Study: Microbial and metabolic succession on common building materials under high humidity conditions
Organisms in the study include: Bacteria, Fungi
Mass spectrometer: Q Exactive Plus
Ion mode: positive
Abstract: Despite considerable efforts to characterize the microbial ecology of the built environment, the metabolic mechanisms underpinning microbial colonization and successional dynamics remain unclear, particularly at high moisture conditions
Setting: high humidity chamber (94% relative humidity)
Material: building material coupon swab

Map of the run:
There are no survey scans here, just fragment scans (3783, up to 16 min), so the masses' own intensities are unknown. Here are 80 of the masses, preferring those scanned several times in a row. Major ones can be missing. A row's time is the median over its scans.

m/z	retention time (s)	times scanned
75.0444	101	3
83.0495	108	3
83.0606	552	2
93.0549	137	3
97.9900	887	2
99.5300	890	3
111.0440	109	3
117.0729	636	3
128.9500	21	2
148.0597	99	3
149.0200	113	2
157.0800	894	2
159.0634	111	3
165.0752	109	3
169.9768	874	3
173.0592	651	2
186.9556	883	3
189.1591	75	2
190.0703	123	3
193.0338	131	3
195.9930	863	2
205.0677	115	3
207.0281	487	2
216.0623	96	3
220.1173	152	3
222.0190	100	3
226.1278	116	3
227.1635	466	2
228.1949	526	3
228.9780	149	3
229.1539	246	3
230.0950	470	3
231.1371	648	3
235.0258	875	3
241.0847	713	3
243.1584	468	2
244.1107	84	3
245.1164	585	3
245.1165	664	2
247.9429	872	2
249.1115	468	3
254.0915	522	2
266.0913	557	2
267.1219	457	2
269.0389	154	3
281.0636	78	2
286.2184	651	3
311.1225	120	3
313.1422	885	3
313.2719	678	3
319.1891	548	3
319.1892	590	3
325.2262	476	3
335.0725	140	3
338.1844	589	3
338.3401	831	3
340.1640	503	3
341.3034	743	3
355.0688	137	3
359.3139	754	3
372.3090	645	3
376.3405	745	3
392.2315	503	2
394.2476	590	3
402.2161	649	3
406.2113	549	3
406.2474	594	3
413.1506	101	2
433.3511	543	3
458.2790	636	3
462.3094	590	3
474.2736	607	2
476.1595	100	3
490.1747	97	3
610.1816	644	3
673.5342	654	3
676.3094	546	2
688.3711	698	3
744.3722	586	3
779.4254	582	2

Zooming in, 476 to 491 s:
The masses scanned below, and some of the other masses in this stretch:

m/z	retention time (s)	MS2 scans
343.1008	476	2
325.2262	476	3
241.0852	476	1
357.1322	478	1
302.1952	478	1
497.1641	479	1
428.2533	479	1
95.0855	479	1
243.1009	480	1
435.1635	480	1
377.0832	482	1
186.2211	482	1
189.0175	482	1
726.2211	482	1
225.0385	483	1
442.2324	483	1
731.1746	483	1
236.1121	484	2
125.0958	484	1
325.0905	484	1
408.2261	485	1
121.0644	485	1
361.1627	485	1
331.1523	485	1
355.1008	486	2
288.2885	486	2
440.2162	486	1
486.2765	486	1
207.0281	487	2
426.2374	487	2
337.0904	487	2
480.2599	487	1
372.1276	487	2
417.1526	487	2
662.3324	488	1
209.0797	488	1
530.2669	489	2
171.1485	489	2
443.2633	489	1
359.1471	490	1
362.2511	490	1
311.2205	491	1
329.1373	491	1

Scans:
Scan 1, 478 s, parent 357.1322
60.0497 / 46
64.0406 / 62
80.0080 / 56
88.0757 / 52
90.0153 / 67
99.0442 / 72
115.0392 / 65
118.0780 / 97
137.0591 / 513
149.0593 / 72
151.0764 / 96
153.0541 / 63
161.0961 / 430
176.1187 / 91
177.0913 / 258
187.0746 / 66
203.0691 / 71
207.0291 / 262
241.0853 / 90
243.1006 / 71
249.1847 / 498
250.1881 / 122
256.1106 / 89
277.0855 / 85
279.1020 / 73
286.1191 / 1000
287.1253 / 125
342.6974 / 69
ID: Ion formula C20H21O6+; adduct and structure open.

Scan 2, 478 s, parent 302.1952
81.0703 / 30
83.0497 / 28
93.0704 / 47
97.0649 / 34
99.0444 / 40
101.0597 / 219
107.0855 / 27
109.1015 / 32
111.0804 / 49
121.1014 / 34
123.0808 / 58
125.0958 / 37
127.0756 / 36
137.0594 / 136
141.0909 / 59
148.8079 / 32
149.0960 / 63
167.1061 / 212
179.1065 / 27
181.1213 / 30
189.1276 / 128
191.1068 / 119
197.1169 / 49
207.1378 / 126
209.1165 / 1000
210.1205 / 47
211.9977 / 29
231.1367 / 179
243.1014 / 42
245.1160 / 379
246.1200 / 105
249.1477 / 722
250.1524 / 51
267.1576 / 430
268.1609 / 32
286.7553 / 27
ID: Ion C15H28NO5+, likely [M+NH4]+ of C15H24O5; structure open.

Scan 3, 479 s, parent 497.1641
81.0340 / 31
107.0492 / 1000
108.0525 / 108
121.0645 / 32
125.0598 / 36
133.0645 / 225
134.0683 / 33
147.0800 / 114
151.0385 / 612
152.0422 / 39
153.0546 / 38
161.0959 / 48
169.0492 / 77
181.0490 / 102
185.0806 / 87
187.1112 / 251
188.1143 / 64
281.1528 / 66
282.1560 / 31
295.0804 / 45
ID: Ion C23H29O12+, likely [M+H]+ of C23H28O12; structure open. Class: Tannins.
Chance of each structure for C23H28O12 [M+H]+: COc1cc(C(=O)OCC2OC(Oc3cc(OC)c(OC)c(OC)c3)C(O)C(O)C2O)ccc1O: 0.13 | other: 0.87

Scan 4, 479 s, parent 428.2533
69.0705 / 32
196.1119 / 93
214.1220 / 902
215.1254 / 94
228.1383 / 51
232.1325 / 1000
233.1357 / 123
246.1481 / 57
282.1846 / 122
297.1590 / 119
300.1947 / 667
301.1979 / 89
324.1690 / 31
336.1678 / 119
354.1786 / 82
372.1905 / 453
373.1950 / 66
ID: Ion C24H34N3O4+, likely [M+H]+ of C24H33N3O4; structure open. Class: Carboxylic acids and derivatives.
Chance of each structure for C24H33N3O4 [M+H]+: C=CC(C)(C)c1[nH]c2c(CC(O)C(C)(C)O)cccc2c1CC1NC(=O)C(C)NC1=O: 0.08 | Rubrumazine C, C=CC(C)(C)c1[nH]c2ccc(CC(O)C(C)(C)O)cc2c1CC1NC(=O)C(C)NC1=O: 0.05 | other: 0.87

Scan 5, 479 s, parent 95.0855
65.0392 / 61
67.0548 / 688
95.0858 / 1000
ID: Ion formula C7H11+; adduct and structure open. A better scan would help confirm this.

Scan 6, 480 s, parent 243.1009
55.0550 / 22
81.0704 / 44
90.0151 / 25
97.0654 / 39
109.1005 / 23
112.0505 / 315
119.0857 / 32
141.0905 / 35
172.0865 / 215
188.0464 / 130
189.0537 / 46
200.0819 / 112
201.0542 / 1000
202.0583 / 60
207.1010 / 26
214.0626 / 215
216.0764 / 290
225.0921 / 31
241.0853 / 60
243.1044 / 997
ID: Ion C15H15O3+, likely [M+H]+ of C15H14O3; structure open.
Chance of each structure for C15H14O3 [M+H]+: Salpriolactone, Cc1ccc2cc(C(C)C)c(O)c3c2c1C(=O)O3: 0.34 | other: 0.66

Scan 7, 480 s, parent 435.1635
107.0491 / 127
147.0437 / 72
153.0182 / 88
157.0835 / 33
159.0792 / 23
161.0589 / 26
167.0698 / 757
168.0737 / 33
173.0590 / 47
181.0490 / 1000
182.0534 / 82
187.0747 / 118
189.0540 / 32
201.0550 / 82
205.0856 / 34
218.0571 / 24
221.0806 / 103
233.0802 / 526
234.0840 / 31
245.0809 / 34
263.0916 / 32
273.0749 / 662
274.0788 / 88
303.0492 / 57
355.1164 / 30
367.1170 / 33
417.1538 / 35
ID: Ion C22H27O9+, likely [M+H]+ of C22H26O9; structure open. Class: Furanoid lignans.
Chance of each structure for C22H26O9 [M+H]+: Ciwujiatone, COc1cc(C(=O)C2COC(c3cc(OC)c(O)c(OC)c3)C2CO)cc(OC)c1O: 0.43 | other: 0.57

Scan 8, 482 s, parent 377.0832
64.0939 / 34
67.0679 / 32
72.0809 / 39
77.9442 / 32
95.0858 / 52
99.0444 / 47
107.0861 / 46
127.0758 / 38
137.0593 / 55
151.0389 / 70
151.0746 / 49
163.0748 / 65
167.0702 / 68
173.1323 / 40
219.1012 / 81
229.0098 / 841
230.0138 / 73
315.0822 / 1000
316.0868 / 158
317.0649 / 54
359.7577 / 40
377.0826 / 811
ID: Ion C16H18NaO9+, likely [M+Na]+ of C16H18O9; structure open.
Chance of each structure for C16H18O9 [M+Na]+: C=C(Oc1cc(C(=O)OCCC(C)(O)CC(=O)O)ccc1O)C(=O)O: 0.13 | other: 0.87

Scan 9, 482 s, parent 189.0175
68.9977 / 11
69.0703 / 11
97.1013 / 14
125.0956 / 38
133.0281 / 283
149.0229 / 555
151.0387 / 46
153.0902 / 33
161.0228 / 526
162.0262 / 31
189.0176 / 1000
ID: Ion formula probably C10H5O4+.

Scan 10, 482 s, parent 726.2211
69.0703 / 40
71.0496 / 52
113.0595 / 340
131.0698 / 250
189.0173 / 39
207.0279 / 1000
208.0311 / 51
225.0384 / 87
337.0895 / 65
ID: Ion formula probably C32H40NO18+.

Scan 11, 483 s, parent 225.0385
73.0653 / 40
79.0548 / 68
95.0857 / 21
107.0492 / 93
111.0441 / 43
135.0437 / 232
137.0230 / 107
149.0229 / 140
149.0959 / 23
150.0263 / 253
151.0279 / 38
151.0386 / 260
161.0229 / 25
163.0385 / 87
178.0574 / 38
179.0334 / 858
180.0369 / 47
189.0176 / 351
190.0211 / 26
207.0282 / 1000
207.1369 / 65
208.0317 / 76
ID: Ion C10H9O6+, likely [M+H]+ of C10H8O6; structure open.

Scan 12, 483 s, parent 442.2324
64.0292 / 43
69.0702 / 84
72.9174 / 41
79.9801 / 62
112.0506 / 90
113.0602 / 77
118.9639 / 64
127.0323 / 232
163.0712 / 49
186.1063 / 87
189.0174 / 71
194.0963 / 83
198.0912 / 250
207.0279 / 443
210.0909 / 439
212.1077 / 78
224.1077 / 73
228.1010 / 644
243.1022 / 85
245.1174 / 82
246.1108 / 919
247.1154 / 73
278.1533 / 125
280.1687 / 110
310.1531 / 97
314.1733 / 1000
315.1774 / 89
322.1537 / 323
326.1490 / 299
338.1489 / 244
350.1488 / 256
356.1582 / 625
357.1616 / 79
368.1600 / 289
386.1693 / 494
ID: Ion C24H32N3O5+, likely [M+H]+ of C24H31N3O5; structure open.
Chance of each structure for C24H31N3O5 [M+H]+: C=CC(C)(C)c1[nH]c2c3c(ccc2c1CC1NC(=O)C(C)NC1=O)OC(C)(C)C(O)C3O (in silico): 0.13 | other: 0.87

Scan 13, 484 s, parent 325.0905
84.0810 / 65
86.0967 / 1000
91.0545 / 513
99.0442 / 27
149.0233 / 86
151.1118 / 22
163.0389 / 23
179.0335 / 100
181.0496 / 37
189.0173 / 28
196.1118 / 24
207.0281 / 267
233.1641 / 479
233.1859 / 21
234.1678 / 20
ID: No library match. No confident formula. Fragments with one fitting formula: 91.0545 C7H7+, 86.0967 C5H12N+, 84.0810 C5H10N+. Commonly read as 91.0545 (benzyl or tropylium), 86.0967 (leucine or isoleucine immonium), though other structures fit.

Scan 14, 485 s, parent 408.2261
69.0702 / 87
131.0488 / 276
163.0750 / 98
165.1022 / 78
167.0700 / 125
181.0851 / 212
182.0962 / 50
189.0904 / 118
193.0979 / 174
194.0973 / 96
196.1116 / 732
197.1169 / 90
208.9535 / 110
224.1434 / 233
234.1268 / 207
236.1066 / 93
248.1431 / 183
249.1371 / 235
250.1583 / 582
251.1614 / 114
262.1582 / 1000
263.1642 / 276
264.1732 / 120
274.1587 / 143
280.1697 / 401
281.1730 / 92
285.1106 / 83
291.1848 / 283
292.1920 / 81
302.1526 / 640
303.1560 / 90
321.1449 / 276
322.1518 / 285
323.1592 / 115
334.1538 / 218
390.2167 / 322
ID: Ion C24H30N3O3+, likely [M+H]+ of C24H29N3O3; structure open.

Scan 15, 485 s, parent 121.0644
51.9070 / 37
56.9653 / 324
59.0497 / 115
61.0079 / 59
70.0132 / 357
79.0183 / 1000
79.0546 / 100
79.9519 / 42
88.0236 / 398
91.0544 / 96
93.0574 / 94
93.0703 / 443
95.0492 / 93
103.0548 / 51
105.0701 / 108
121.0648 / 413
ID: Ion formula C8H9O+; adduct and structure open.

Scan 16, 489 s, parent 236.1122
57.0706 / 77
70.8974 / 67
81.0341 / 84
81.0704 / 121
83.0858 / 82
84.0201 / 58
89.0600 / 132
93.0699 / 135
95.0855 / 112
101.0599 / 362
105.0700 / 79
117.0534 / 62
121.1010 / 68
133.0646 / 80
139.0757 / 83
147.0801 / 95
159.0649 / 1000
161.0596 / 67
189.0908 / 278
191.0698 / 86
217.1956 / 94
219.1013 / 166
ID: Ion C9H18NO6+, likely [M+NH4]+ of C9H14O6; structure open.
Chance of each structure for C9H14O6 [M+NH4]+: 1,1-diacetyloxypropan-2-yl acetate, CC(=O)OC(C)C(OC(C)=O)OC(C)=O: 0.34 | triacetin, CC(=O)OCC(COC(C)=O)OC(C)=O: 0.19 | 3,3-diacetyloxypropyl acetate, CC(=O)OCCC(OC(C)=O)OC(C)=O: 0.04 | other: 0.43

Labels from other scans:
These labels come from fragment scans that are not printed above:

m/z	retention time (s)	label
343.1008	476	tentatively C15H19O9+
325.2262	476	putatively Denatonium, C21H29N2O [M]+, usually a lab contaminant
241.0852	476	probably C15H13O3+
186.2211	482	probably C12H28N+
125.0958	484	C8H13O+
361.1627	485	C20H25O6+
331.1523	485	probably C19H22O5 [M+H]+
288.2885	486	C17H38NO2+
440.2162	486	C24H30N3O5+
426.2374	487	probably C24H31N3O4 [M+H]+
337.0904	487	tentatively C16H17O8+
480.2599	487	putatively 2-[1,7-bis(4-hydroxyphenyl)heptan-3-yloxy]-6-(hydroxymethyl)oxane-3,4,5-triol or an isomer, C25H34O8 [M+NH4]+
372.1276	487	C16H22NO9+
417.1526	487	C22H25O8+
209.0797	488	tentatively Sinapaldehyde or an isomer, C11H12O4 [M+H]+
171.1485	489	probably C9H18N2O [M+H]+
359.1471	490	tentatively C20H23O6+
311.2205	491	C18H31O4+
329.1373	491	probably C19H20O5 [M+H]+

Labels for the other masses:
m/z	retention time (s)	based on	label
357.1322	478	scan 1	C20H21O6+
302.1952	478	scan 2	probably C15H24O5 [M+NH4]+
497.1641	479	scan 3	probably C23H28O12 [M+H]+
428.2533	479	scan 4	probably C24H33N3O4 [M+H]+
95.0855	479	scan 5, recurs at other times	probably C7H11+ (perhaps background, or a peak's tail)
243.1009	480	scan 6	probably C15H14O3 [M+H]+
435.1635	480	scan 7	probably C22H26O9 [M+H]+
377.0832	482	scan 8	probably C16H18O9 [M+Na]+
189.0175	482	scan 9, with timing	probably [M+H-2H2O]+ of the molecule that gives 225.0385 (C10H8O6)
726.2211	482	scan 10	tentatively C32H40NO18+
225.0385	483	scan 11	probably C10H8O6 [M+H]+
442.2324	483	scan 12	probably C24H31N3O5 [M+H]+
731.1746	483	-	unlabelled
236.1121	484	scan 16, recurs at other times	probably C9H14O6 [M+NH4]+ (perhaps background, or a peak's tail)
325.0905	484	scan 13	unlabelled
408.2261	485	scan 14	probably C24H29N3O3 [M+H]+
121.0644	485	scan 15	C8H9O+
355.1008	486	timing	probably [M+H]+ of the molecule that gives 377.0832 (C16H18O9)
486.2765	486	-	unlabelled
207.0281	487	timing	probably [M+H-H2O]+ of the molecule that gives 225.0385 (C10H8O6)
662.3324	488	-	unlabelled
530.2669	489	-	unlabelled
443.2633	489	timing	probably [M+NH4]+ of the molecule that gives 426.2374 (C24H31N3O4)
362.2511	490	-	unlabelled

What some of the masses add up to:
- At 482 s, 2 masses probably come from one molecule, C16H18O9: 377.0832 [M+Na]+ and 355.1008 [M+H]+.
- At 483 s, 3 masses probably come from one molecule, C10H8O6: 225.0385 [M+H]+, 207.0281 [M+H-H2O]+ and 189.0175 [M+H-2H2O]+.
- At 487 s, 2 masses probably come from one molecule, C24H31N3O4: 426.2374 [M+H]+ and 443.2633 [M+NH4]+.